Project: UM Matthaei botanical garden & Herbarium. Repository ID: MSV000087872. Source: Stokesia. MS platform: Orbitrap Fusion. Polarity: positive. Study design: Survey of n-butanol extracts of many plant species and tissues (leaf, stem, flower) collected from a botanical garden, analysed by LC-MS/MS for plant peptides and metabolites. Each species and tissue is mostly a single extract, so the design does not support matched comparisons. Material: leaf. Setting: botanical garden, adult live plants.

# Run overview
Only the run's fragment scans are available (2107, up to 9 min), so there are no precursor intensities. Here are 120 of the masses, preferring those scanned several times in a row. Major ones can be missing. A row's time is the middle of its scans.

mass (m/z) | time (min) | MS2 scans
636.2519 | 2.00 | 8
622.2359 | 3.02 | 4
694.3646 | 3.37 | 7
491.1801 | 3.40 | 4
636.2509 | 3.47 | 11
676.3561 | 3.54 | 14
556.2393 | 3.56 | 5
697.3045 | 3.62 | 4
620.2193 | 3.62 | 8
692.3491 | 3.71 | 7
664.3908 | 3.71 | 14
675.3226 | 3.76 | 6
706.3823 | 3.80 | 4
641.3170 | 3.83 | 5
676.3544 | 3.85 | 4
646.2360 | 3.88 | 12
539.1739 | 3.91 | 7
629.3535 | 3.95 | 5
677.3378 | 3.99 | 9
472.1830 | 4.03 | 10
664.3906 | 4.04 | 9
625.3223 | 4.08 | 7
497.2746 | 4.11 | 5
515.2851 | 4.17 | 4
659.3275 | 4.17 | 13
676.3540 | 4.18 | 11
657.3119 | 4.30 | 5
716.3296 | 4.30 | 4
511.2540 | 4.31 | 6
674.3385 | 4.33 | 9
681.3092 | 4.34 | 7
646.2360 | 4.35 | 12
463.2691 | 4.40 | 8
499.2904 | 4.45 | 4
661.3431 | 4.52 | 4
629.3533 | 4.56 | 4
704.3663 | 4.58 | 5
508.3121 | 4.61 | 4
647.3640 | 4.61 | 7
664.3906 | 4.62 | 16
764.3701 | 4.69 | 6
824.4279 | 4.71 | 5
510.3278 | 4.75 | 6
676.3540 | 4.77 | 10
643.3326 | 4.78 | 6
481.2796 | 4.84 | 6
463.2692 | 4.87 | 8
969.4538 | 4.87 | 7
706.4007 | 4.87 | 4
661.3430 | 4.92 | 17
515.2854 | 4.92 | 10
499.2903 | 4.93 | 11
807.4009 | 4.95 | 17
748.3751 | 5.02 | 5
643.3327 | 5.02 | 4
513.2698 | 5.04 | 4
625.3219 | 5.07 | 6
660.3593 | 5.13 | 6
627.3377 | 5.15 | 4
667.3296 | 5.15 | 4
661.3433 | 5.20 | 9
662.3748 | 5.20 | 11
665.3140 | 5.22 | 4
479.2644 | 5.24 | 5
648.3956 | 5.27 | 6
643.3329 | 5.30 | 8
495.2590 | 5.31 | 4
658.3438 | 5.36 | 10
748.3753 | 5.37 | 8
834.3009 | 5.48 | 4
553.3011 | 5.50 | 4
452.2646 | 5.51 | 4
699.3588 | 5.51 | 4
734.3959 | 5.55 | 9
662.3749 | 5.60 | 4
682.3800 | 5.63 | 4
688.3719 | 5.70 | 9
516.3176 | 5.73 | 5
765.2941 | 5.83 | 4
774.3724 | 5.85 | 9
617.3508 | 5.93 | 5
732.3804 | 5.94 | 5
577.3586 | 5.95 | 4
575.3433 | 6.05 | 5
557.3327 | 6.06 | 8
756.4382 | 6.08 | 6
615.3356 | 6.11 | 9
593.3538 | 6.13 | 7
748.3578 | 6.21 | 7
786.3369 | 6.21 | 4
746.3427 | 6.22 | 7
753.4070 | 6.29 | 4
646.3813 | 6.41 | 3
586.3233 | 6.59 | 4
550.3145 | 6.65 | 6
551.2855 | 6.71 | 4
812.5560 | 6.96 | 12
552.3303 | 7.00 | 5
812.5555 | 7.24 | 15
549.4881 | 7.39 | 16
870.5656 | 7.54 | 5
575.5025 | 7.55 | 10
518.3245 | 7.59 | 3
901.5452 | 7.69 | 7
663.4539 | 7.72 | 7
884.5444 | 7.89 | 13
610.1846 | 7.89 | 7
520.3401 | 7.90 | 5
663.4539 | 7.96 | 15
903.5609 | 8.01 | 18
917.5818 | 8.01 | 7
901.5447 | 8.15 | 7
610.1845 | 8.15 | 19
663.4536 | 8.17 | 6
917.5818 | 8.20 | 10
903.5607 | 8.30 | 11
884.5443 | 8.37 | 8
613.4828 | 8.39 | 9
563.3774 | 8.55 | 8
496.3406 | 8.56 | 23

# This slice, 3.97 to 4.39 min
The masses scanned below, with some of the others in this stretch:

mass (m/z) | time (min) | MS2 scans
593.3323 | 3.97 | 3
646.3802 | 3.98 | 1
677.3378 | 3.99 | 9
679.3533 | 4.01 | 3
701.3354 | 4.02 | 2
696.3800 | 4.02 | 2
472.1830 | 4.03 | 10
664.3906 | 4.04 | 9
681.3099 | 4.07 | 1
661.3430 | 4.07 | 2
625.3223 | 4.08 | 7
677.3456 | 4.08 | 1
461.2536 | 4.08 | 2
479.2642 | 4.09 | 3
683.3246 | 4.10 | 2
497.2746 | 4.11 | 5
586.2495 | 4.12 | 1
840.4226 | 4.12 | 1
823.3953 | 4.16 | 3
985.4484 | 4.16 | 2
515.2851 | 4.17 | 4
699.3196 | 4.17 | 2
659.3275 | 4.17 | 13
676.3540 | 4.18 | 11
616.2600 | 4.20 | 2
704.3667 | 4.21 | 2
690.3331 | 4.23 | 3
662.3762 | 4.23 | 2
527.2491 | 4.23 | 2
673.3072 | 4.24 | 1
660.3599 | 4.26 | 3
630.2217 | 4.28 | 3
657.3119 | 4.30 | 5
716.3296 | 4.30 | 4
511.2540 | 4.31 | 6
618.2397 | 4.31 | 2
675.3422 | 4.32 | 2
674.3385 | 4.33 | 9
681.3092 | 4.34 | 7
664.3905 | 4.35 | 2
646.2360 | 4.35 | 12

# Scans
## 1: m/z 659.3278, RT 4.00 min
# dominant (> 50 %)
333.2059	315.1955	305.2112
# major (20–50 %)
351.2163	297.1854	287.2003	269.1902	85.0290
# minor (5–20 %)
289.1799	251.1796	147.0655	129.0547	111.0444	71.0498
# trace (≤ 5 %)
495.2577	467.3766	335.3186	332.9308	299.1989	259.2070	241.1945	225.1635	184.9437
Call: Ion C32H51O14+, likely [M+H]+ of C32H50O14; structure open. Likely class: Prenol lipids.
Assigned peaks: 495.2577 = C26H39O9+ loss of C6H12O5 | 351.2163 = C20H31O5+ | 333.2059 = C20H29O4+ | 315.1955 = C20H27O3+ | 305.2112 = C19H29O3+ | 297.1854 = C20H25O2+ | 289.1799 = C18H25O3+ | 287.2003 = C19H27O2+ | 269.1902 = C19H25O+ | 251.1796 = C19H23+ | 225.1635 = C17H21+ | 147.0655 = C6H11O4+ | 129.0547 = C6H9O3+ | 111.0444 = C6H7O2+ | 85.0290 = C4H5O2+ | 71.0498 = C4H7O+

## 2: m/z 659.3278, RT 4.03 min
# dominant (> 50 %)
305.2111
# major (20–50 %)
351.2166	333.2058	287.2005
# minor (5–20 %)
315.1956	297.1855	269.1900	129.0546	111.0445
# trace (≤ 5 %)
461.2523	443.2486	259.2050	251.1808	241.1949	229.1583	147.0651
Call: Composition C32H51O14+; not identified further. Likely class: Prenol lipids.
Assigned peaks: 351.2166 = C20H31O5+ | 333.2058 = C20H29O4+ | 315.1956 = C20H27O3+ | 305.2111 = C19H29O3+ | 297.1855 = C20H25O2+ | 287.2005 = C19H27O2+ | 269.1900 = C19H25O+ | 129.0546 = C6H9O3+ | 111.0445 = C6H7O2+

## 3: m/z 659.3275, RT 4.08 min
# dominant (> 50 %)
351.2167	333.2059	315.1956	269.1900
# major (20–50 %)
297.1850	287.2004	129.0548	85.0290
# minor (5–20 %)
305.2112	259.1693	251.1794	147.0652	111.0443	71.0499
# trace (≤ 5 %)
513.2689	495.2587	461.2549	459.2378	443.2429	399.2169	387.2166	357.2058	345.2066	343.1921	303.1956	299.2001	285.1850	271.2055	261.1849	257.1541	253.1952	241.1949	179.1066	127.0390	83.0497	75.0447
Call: Ion C32H51O14+, likely [M+H]+ of C32H50O14; structure open.
Assigned peaks: 357.2058 = C22H29O4+ | 351.2167 = C20H31O5+ | 343.1921 = C21H27O4+ | 333.2059 = C20H29O4+ | 315.1956 = C20H27O3+ | 305.2112 = C19H29O3+ | 303.1956 = C19H27O3+ | 297.1850 = C20H25O2+ | 287.2004 = C19H27O2+ | 269.1900 = C19H25O+ | 259.1693 = C17H23O2+ | 253.1952 = C19H25+ | 251.1794 = C19H23+ | 241.1949 = C18H25+ | 147.0652 = C6H11O4+ | 129.0548 = C6H9O3+ | 111.0443 = C6H7O2+ | 85.0290 = C4H5O2+ | 71.0499 = C4H7O+

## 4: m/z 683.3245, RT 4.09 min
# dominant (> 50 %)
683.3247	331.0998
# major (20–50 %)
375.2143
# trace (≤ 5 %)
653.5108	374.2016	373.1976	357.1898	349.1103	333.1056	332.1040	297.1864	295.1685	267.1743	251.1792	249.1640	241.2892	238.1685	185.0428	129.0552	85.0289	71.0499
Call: Ion C32H52NaO14+, likely [M+Na]+ of C32H52O14; structure open.
Assigned peaks: 683.3247 = C32H52NaO14+ (precursor) | 375.2143 = C20H32NaO5+ | 331.0998 = C12H20NaO9+

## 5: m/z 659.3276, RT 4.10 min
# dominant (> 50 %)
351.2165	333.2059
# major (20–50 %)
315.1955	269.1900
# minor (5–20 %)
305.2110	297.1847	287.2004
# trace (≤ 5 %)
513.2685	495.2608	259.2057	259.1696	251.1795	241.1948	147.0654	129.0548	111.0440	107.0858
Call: Ion C32H51O14+, likely [M+H]+ of C32H50O14; structure open.
Assigned peaks: 351.2165 = C20H31O5+ | 333.2059 = C20H29O4+ | 315.1955 = C20H27O3+ | 305.2110 = C19H29O3+ | 297.1847 = C20H25O2+ | 287.2004 = C19H27O2+ | 269.1900 = C19H25O+

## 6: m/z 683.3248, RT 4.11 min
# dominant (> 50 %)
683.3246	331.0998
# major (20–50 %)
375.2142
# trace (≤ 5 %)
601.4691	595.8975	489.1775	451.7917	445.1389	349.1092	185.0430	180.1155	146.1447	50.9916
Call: Ion C32H52NaO14+, likely [M+Na]+ of C32H52O14; structure open.
Assigned peaks: 683.3246 = C32H52NaO14+ (precursor) | 375.2142 = C20H32NaO5+ | 331.0998 = C12H20NaO9+

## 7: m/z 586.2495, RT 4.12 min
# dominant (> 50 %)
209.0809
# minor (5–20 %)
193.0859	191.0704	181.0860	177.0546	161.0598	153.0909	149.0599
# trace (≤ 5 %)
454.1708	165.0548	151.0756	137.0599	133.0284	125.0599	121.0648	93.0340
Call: [M+NH4]+ of C27H36O13; a weak lead is Citrusin B, COc1cc(C(O)C(CO)Oc2c(OC)cc(C=CCO)cc2OC)ccc1OC1OC(CO)C(O)C(O)C1O or something close to it.
Structure candidates for C27H36O13 [M+NH4]+, most likely first: 0.30 Citrusin B, COc1cc(C(O)C(CO)Oc2c(OC)cc(C=CCO)cc2OC)ccc1OC1OC(CO)C(O)C(O)C1O | 0.11 Guaiacylglycerol beta-sinapyl ether 7-O-glucoside, COc1cc(C(OC2OC(CO)C(O)C(O)C2O)C(CO)Oc2c(OC)cc(C=CCO)cc2OC)ccc1O | 0.03 COc1cc(C(O)C(CO)Oc2c(OC)cc(C=CCOC3OC(CO)C(O)C(O)C3O)cc2OC)ccc1O | 0.56 none of these
Assigned peaks: 209.0809 = C11H13O4+ | 193.0859 = C11H13O3+ | 191.0704 = C11H11O3+ | 181.0860 = C10H13O3+ | 177.0546 = C10H9O3+ | 161.0598 = C10H9O2+ | 153.0909 = C9H13O2+ | 149.0599 = C9H9O2+ | 93.0340 = C6H5O+

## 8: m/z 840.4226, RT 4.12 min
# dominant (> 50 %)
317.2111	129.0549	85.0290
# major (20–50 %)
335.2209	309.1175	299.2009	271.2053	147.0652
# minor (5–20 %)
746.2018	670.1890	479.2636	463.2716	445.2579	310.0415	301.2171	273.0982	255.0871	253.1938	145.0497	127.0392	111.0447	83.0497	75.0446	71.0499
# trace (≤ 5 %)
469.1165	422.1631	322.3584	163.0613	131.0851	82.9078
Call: Ion C38H66NO19+, likely [M+NH4]+ of C38H62O19; structure open.
Assigned peaks: 479.2636 = C26H39O8+ | 463.2716 = C26H39O7+ | 445.2579 = C26H37O6+ | 335.2209 = C20H31O4+ | 317.2111 = C20H29O3+ | 310.0415 = C9H12NO11+ | 309.1175 = C12H21O9+ | 301.2171 = C20H29O2+ | 299.2009 = C20H27O2+ | 273.0982 = C12H17O7+ | 271.2053 = C19H27O+ | 255.0871 = C12H15O6+ | 147.0652 = C6H11O4+ | 145.0497 = C6H9O4+ | 131.0851 = C10H11+ | 129.0549 = C6H9O3+ | 127.0392 = C6H7O3+ | 111.0447 = C6H7O2+ | 85.0290 = C4H5O2+ | 83.0497 = C5H7O+ | 75.0446 = C3H7O2+ | 71.0499 = C4H7O+

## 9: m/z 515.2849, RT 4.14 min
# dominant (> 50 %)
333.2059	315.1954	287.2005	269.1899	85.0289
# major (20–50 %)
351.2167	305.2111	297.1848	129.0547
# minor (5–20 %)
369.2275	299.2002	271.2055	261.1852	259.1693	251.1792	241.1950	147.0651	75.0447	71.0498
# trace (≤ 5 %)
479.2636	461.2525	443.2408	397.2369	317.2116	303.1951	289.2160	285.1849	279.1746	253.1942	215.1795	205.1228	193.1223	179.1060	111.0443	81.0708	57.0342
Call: Ion C26H43O10+, likely [M+H]+ of C26H42O10; structure open. Likely class: Prenol lipids.
Assigned peaks: 369.2275 = C20H33O6+ loss of C6H10O4 | 351.2167 = C20H31O5+ loss of C6H12O5 | 333.2059 = C20H29O4+ loss of C6H14O6 | 305.2111 = C19H29O3+ | 303.1951 = C19H27O3+ | 287.2005 = C19H27O2+ | 271.2055 = C19H27O+ | 269.1899 = C19H25O+ | 261.1852 = C17H25O2+ | 259.1693 = C17H23O2+ | 253.1942 = C19H25+ | 251.1792 = C19H23+ | 241.1950 = C18H25+ | 215.1795 = C16H23+ | 193.1223 = C12H17O2+ | 147.0651 = C6H11O4+ | 129.0547 = C6H9O3+ | 85.0289 = C4H5O2+ | 75.0447 = C3H7O2+ | 71.0498 = C4H7O+ | 57.0342 = C3H5O+

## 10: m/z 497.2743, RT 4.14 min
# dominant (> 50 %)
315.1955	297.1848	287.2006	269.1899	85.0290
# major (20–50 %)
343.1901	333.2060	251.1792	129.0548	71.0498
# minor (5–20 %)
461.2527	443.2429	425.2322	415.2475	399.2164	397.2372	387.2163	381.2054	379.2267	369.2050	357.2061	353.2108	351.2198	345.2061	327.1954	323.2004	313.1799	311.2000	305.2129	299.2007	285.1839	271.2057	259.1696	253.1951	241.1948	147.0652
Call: Ion C26H41O9+, likely [M+H]+ of C26H40O9; structure open.
Assigned peaks: 461.2527 = C26H37O7+ loss of 2 H2O | 443.2429 = C26H35O6+ loss of 3 H2O | 425.2322 = C26H33O5+ | 415.2475 = C25H35O5+ | 399.2164 = C24H31O5+ | 397.2372 = C25H33O4+ | 387.2163 = C23H31O5+ | 381.2054 = C24H29O4+ | 379.2267 = C25H31O3+ | 369.2050 = C23H29O4+ | 353.2108 = C23H29O3+ | 345.2061 = C21H29O4+ loss of C5H12O5 | 333.2060 = C20H29O4+ loss of C6H12O5 | 315.1955 = C20H27O3+ loss of C6H14O6 | 305.2129 = C19H29O3+ loss of C7H12O6 | 299.2007 = C20H27O2+ loss of C6H14O7 | 287.2006 = C19H27O2+ | 285.1839 = C19H25O2+ | 271.2057 = C19H27O+ | 269.1899 = C19H25O+ | 259.1696 = C17H23O2+ | 253.1951 = C19H25+ | 251.1792 = C19H23+ | 241.1948 = C18H25+ | 147.0652 = C6H11O4+ | 129.0548 = C6H9O3+ | 85.0290 = C4H5O2+ | 71.0498 = C4H7O+

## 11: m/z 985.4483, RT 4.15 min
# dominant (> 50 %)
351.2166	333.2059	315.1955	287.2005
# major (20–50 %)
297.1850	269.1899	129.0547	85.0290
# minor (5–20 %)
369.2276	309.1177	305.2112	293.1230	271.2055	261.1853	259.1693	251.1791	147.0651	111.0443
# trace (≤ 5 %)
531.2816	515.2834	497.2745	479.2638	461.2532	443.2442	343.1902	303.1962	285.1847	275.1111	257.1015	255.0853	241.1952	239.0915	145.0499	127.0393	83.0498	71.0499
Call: Ion C44H73O24+, likely [M+H]+ of C44H72O24; structure open.
Assigned peaks: 497.2745 = C26H41O9+ | 461.2532 = C26H37O7+ | 443.2442 = C26H35O6+ | 369.2276 = C20H33O6+ | 351.2166 = C20H31O5+ | 333.2059 = C20H29O4+ | 315.1955 = C20H27O3+ | 309.1177 = C12H21O9+ | 305.2112 = C19H29O3+ | 297.1850 = C20H25O2+ | 293.1230 = C12H21O8+ | 287.2005 = C19H27O2+ | 271.2055 = C19H27O+ | 269.1899 = C19H25O+ | 261.1853 = C17H25O2+ | 259.1693 = C17H23O2+ | 251.1791 = C19H23+ | 239.0915 = C12H15O5+ | 147.0651 = C6H11O4+ | 129.0547 = C6H9O3+ | 111.0443 = C6H7O2+ | 85.0290 = C4H5O2+ | 83.0498 = C5H7O+ | 71.0499 = C4H7O+

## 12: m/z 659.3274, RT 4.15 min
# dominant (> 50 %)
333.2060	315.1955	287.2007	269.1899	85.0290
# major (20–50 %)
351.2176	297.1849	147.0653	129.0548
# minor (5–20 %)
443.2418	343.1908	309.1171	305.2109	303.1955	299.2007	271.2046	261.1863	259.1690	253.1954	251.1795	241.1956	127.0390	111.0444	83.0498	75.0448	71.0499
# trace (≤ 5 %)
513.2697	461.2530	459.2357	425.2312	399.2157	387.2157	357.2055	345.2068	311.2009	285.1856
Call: Ion C32H51O14+, likely [M+H]+ of C32H50O14; structure open. Likely class: Prenol lipids.
Assigned peaks: 513.2697 = C26H41O10+ loss of C6H10O4 | 461.2530 = C26H37O7+ loss of C6H14O7 | 387.2157 = C23H31O5+ | 351.2176 = C20H31O5+ | 345.2068 = C21H29O4+ | 343.1908 = C21H27O4+ | 333.2060 = C20H29O4+ | 315.1955 = C20H27O3+ | 309.1171 = C12H21O9+ | 305.2109 = C19H29O3+ | 303.1955 = C19H27O3+ | 299.2007 = C20H27O2+ | 297.1849 = C20H25O2+ | 287.2007 = C19H27O2+ | 285.1856 = C19H25O2+ | 271.2046 = C19H27O+ | 269.1899 = C19H25O+ | 261.1863 = C17H25O2+ | 259.1690 = C17H23O2+ | 253.1954 = C19H25+ | 251.1795 = C19H23+ | 241.1956 = C18H25+ | 147.0653 = C6H11O4+ | 129.0548 = C6H9O3+ | 127.0390 = C6H7O3+ | 111.0444 = C6H7O2+ | 85.0290 = C4H5O2+ | 83.0498 = C5H7O+ | 75.0448 = C3H7O2+ | 71.0499 = C4H7O+

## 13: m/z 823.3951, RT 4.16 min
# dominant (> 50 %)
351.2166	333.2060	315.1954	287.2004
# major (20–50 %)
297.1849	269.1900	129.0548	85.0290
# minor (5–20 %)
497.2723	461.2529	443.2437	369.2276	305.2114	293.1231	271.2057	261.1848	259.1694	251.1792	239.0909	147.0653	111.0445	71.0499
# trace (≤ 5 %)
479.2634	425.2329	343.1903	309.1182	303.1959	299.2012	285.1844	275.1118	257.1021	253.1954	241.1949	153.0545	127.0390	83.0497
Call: Ion C38H63O19+, likely [M+H]+ of C38H62O19; structure open.
Assigned peaks: 461.2529 = C26H37O7+ | 443.2437 = C26H35O6+ | 369.2276 = C20H33O6+ | 351.2166 = C20H31O5+ | 333.2060 = C20H29O4+ | 315.1954 = C20H27O3+ | 309.1182 = C12H21O9+ | 305.2114 = C19H29O3+ | 297.1849 = C20H25O2+ | 293.1231 = C12H21O8+ | 287.2004 = C19H27O2+ | 271.2057 = C19H27O+ | 269.1900 = C19H25O+ | 261.1848 = C17H25O2+ | 259.1694 = C17H23O2+ | 251.1792 = C19H23+ | 239.0909 = C12H15O5+ | 147.0653 = C6H11O4+ | 129.0548 = C6H9O3+ | 111.0445 = C6H7O2+ | 85.0290 = C4H5O2+ | 83.0497 = C5H7O+ | 71.0499 = C4H7O+

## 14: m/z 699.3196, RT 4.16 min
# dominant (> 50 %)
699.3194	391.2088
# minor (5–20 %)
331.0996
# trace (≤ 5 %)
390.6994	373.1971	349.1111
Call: Ion C32H52NaO15+, likely [M+Na]+ of C32H52O15; structure open.
Assigned peaks: 699.3194 = C32H52NaO15+ (precursor) | 391.2088 = C20H32NaO6+ | 331.0996 = C12H20NaO9+

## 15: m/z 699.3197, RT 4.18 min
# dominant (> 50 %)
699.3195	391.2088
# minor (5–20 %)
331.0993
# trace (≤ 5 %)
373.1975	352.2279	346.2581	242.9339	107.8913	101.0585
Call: Ion C32H52NaO15+, likely [M+Na]+ of C32H52O15; structure open.
Assigned peaks: 699.3195 = C32H52NaO15+ (precursor) | 391.2088 = C20H32NaO6+ | 331.0993 = C12H20NaO9+

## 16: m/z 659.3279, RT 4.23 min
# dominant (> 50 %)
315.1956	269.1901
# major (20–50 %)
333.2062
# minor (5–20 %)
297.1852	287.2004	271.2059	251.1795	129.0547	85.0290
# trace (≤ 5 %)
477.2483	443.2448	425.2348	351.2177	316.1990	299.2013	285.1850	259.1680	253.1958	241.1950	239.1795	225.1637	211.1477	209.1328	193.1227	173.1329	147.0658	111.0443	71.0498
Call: Composition C32H51O14+; not identified further. Likely class: Prenol lipids.
Assigned peaks: 351.2177 = C20H31O5+ | 333.2062 = C20H29O4+ | 315.1956 = C20H27O3+ | 297.1852 = C20H25O2+ | 287.2004 = C19H27O2+ | 271.2059 = C19H27O+ | 269.1901 = C19H25O+ | 253.1958 = C19H25+ | 251.1795 = C19H23+ | 211.1477 = C16H19+ | 129.0547 = C6H9O3+ | 85.0290 = C4H5O2+

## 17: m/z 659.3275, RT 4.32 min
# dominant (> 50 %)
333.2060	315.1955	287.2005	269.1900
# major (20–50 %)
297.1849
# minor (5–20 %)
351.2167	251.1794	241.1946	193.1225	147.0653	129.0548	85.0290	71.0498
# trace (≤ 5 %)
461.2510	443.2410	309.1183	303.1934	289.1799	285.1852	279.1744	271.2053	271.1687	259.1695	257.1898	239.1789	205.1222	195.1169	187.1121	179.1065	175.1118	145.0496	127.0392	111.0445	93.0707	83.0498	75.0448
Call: Composition C32H51O14+; not identified further.
Assigned peaks: 351.2167 = C20H31O5+ | 333.2060 = C20H29O4+ | 315.1955 = C20H27O3+ | 297.1849 = C20H25O2+ | 287.2005 = C19H27O2+ | 269.1900 = C19H25O+ | 251.1794 = C19H23+ | 241.1946 = C18H25+ | 193.1225 = C12H17O2+ | 147.0653 = C6H11O4+ | 129.0548 = C6H9O3+ | 85.0290 = C4H5O2+ | 71.0498 = C4H7O+

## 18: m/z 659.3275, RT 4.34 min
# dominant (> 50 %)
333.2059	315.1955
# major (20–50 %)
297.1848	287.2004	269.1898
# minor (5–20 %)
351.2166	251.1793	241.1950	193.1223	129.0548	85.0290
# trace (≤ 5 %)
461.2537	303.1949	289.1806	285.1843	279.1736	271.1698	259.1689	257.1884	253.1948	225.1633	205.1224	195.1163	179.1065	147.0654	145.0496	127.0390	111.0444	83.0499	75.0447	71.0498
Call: Composition C32H51O14+; not identified further.
Assigned peaks: 351.2166 = C20H31O5+ | 333.2059 = C20H29O4+ | 315.1955 = C20H27O3+ | 297.1848 = C20H25O2+ | 287.2004 = C19H27O2+ | 269.1898 = C19H25O+ | 251.1793 = C19H23+ | 241.1950 = C18H25+ | 193.1223 = C12H17O2+ | 147.0654 = C6H11O4+ | 129.0548 = C6H9O3+ | 85.0290 = C4H5O2+ | 71.0498 = C4H7O+

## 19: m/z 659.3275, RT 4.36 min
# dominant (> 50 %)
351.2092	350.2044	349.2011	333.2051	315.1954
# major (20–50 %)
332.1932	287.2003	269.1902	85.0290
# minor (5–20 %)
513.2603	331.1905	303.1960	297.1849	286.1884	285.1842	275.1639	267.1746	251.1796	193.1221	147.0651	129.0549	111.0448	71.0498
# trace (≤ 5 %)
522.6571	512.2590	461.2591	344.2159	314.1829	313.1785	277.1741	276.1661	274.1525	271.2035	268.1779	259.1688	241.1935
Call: Composition C32H51O14+; not identified further.
Structure candidates for C32H50O14 [M+H]+, most likely first: 0.06 CC1OC(OC2C(OC3CCC4(C)C5CC(C6=CCOC6=O)OC(O)C5CCC4C3(C)C)OC(CO)C(O)C2O)C(O)C(O)C1O | 0.05 CC1OC(OC2C(OC3CCC4(C)C5CC(C6=CC(=O)OC6)OC(O)C5CCC4C3(C)C)OC(CO)C(O)C2O)C(O)C(O)C1O | 0.89 none of these
Assigned peaks: 350.2044 = C27H26+• | 349.2011 = C20H29O5+ | 333.2051 = C20H29O4+ | 331.1905 = C20H27O4+ | 315.1954 = C20H27O3+ | 303.1960 = C19H27O3+ | 297.1849 = C20H25O2+ | 287.2003 = C19H27O2+ | 285.1842 = C19H25O2+ | 275.1639 = C17H23O3+ | 269.1902 = C19H25O+ | 267.1746 = C19H23O+ | 259.1688 = C17H23O2+ | 251.1796 = C19H23+ | 193.1221 = C12H17O2+ | 147.0651 = C6H11O4+ | 129.0549 = C6H9O3+ | 111.0448 = C6H7O2+ | 85.0290 = C4H5O2+ | 71.0498 = C4H7O+

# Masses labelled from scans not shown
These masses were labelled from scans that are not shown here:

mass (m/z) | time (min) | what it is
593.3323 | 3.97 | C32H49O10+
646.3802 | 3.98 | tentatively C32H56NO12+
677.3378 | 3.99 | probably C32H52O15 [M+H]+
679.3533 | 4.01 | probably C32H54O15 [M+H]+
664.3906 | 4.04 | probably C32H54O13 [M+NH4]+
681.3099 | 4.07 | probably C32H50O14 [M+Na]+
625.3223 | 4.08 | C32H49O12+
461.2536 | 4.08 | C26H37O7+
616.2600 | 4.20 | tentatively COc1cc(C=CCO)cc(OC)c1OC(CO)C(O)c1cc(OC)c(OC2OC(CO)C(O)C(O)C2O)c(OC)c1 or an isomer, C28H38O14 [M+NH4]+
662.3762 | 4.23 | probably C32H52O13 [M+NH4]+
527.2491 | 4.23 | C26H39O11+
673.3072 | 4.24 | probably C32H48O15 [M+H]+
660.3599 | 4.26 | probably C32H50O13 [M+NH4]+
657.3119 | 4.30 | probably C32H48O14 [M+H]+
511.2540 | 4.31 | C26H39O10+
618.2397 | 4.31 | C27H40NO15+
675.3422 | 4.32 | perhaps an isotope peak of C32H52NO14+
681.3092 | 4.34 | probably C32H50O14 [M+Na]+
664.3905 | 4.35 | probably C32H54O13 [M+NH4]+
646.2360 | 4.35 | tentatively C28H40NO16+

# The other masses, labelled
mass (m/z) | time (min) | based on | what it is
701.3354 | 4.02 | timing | probably [M+Na]+ of the molecule that gives 679.3533 (C32H54O15)
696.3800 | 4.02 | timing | probably [M+NH4]+ of the molecule that gives 679.3533 (C32H54O15)
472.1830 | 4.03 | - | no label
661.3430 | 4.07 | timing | probably [M+H-H2O]+ of the molecule that gives 679.3533 (C32H54O15)
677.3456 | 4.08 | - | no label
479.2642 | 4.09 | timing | probably [M+H-2H2O]+ of the molecule that gives 515.2851 (C26H42O10)
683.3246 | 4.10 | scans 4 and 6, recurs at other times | probably C32H52O14 [M+Na]+ (perhaps background, or a peak's tail)
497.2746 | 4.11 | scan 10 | probably C26H40O9 [M+H]+
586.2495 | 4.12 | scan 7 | tentatively Citrusin B or an isomer, C27H36O13 [M+NH4]+
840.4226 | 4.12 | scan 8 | probably C38H62O19 [M+NH4]+
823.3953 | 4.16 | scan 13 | probably C38H62O19 [M+H]+
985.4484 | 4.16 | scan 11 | probably C44H72O24 [M+H]+
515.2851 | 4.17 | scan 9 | probably C26H42O10 [M+H]+
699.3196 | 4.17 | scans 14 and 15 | probably C32H52O15 [M+Na]+
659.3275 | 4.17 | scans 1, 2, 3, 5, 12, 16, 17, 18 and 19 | probably C32H50O14 [M+H]+
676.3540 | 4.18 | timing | probably [M+NH4]+ of the molecule that gives 659.3275 (C32H50O14)
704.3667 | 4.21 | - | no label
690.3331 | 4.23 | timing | probably [M+NH4]+ of the molecule that gives 673.3072 (C32H48O15)
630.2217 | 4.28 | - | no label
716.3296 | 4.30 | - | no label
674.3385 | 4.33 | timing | probably [M+NH4]+ of the molecule that gives 657.3119 (C32H48O14)

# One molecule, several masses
- At 4.01 min, 4 masses probably come from one molecule, C32H54O15: 679.3533 [M+H]+, 701.3354 [M+Na]+, 696.3800 [M+NH4]+ and 661.3430 [M+H-H2O]+.
- At 4.17 min, 2 masses probably come from one molecule, C26H42O10: 515.2851 [M+H]+ and 479.2642 [M+H-2H2O]+.
- At 4.17 min, 2 masses probably come from one molecule, C32H50O14: 659.3275 [M+H]+ and 676.3540 [M+NH4]+.
- At 4.24 min, 2 masses probably come from one molecule, C32H48O15: 673.3072 [M+H]+ and 690.3331 [M+NH4]+.
- At 4.30 min, 2 masses probably come from one molecule, C32H48O14: 657.3119 [M+H]+ and 674.3385 [M+NH4]+.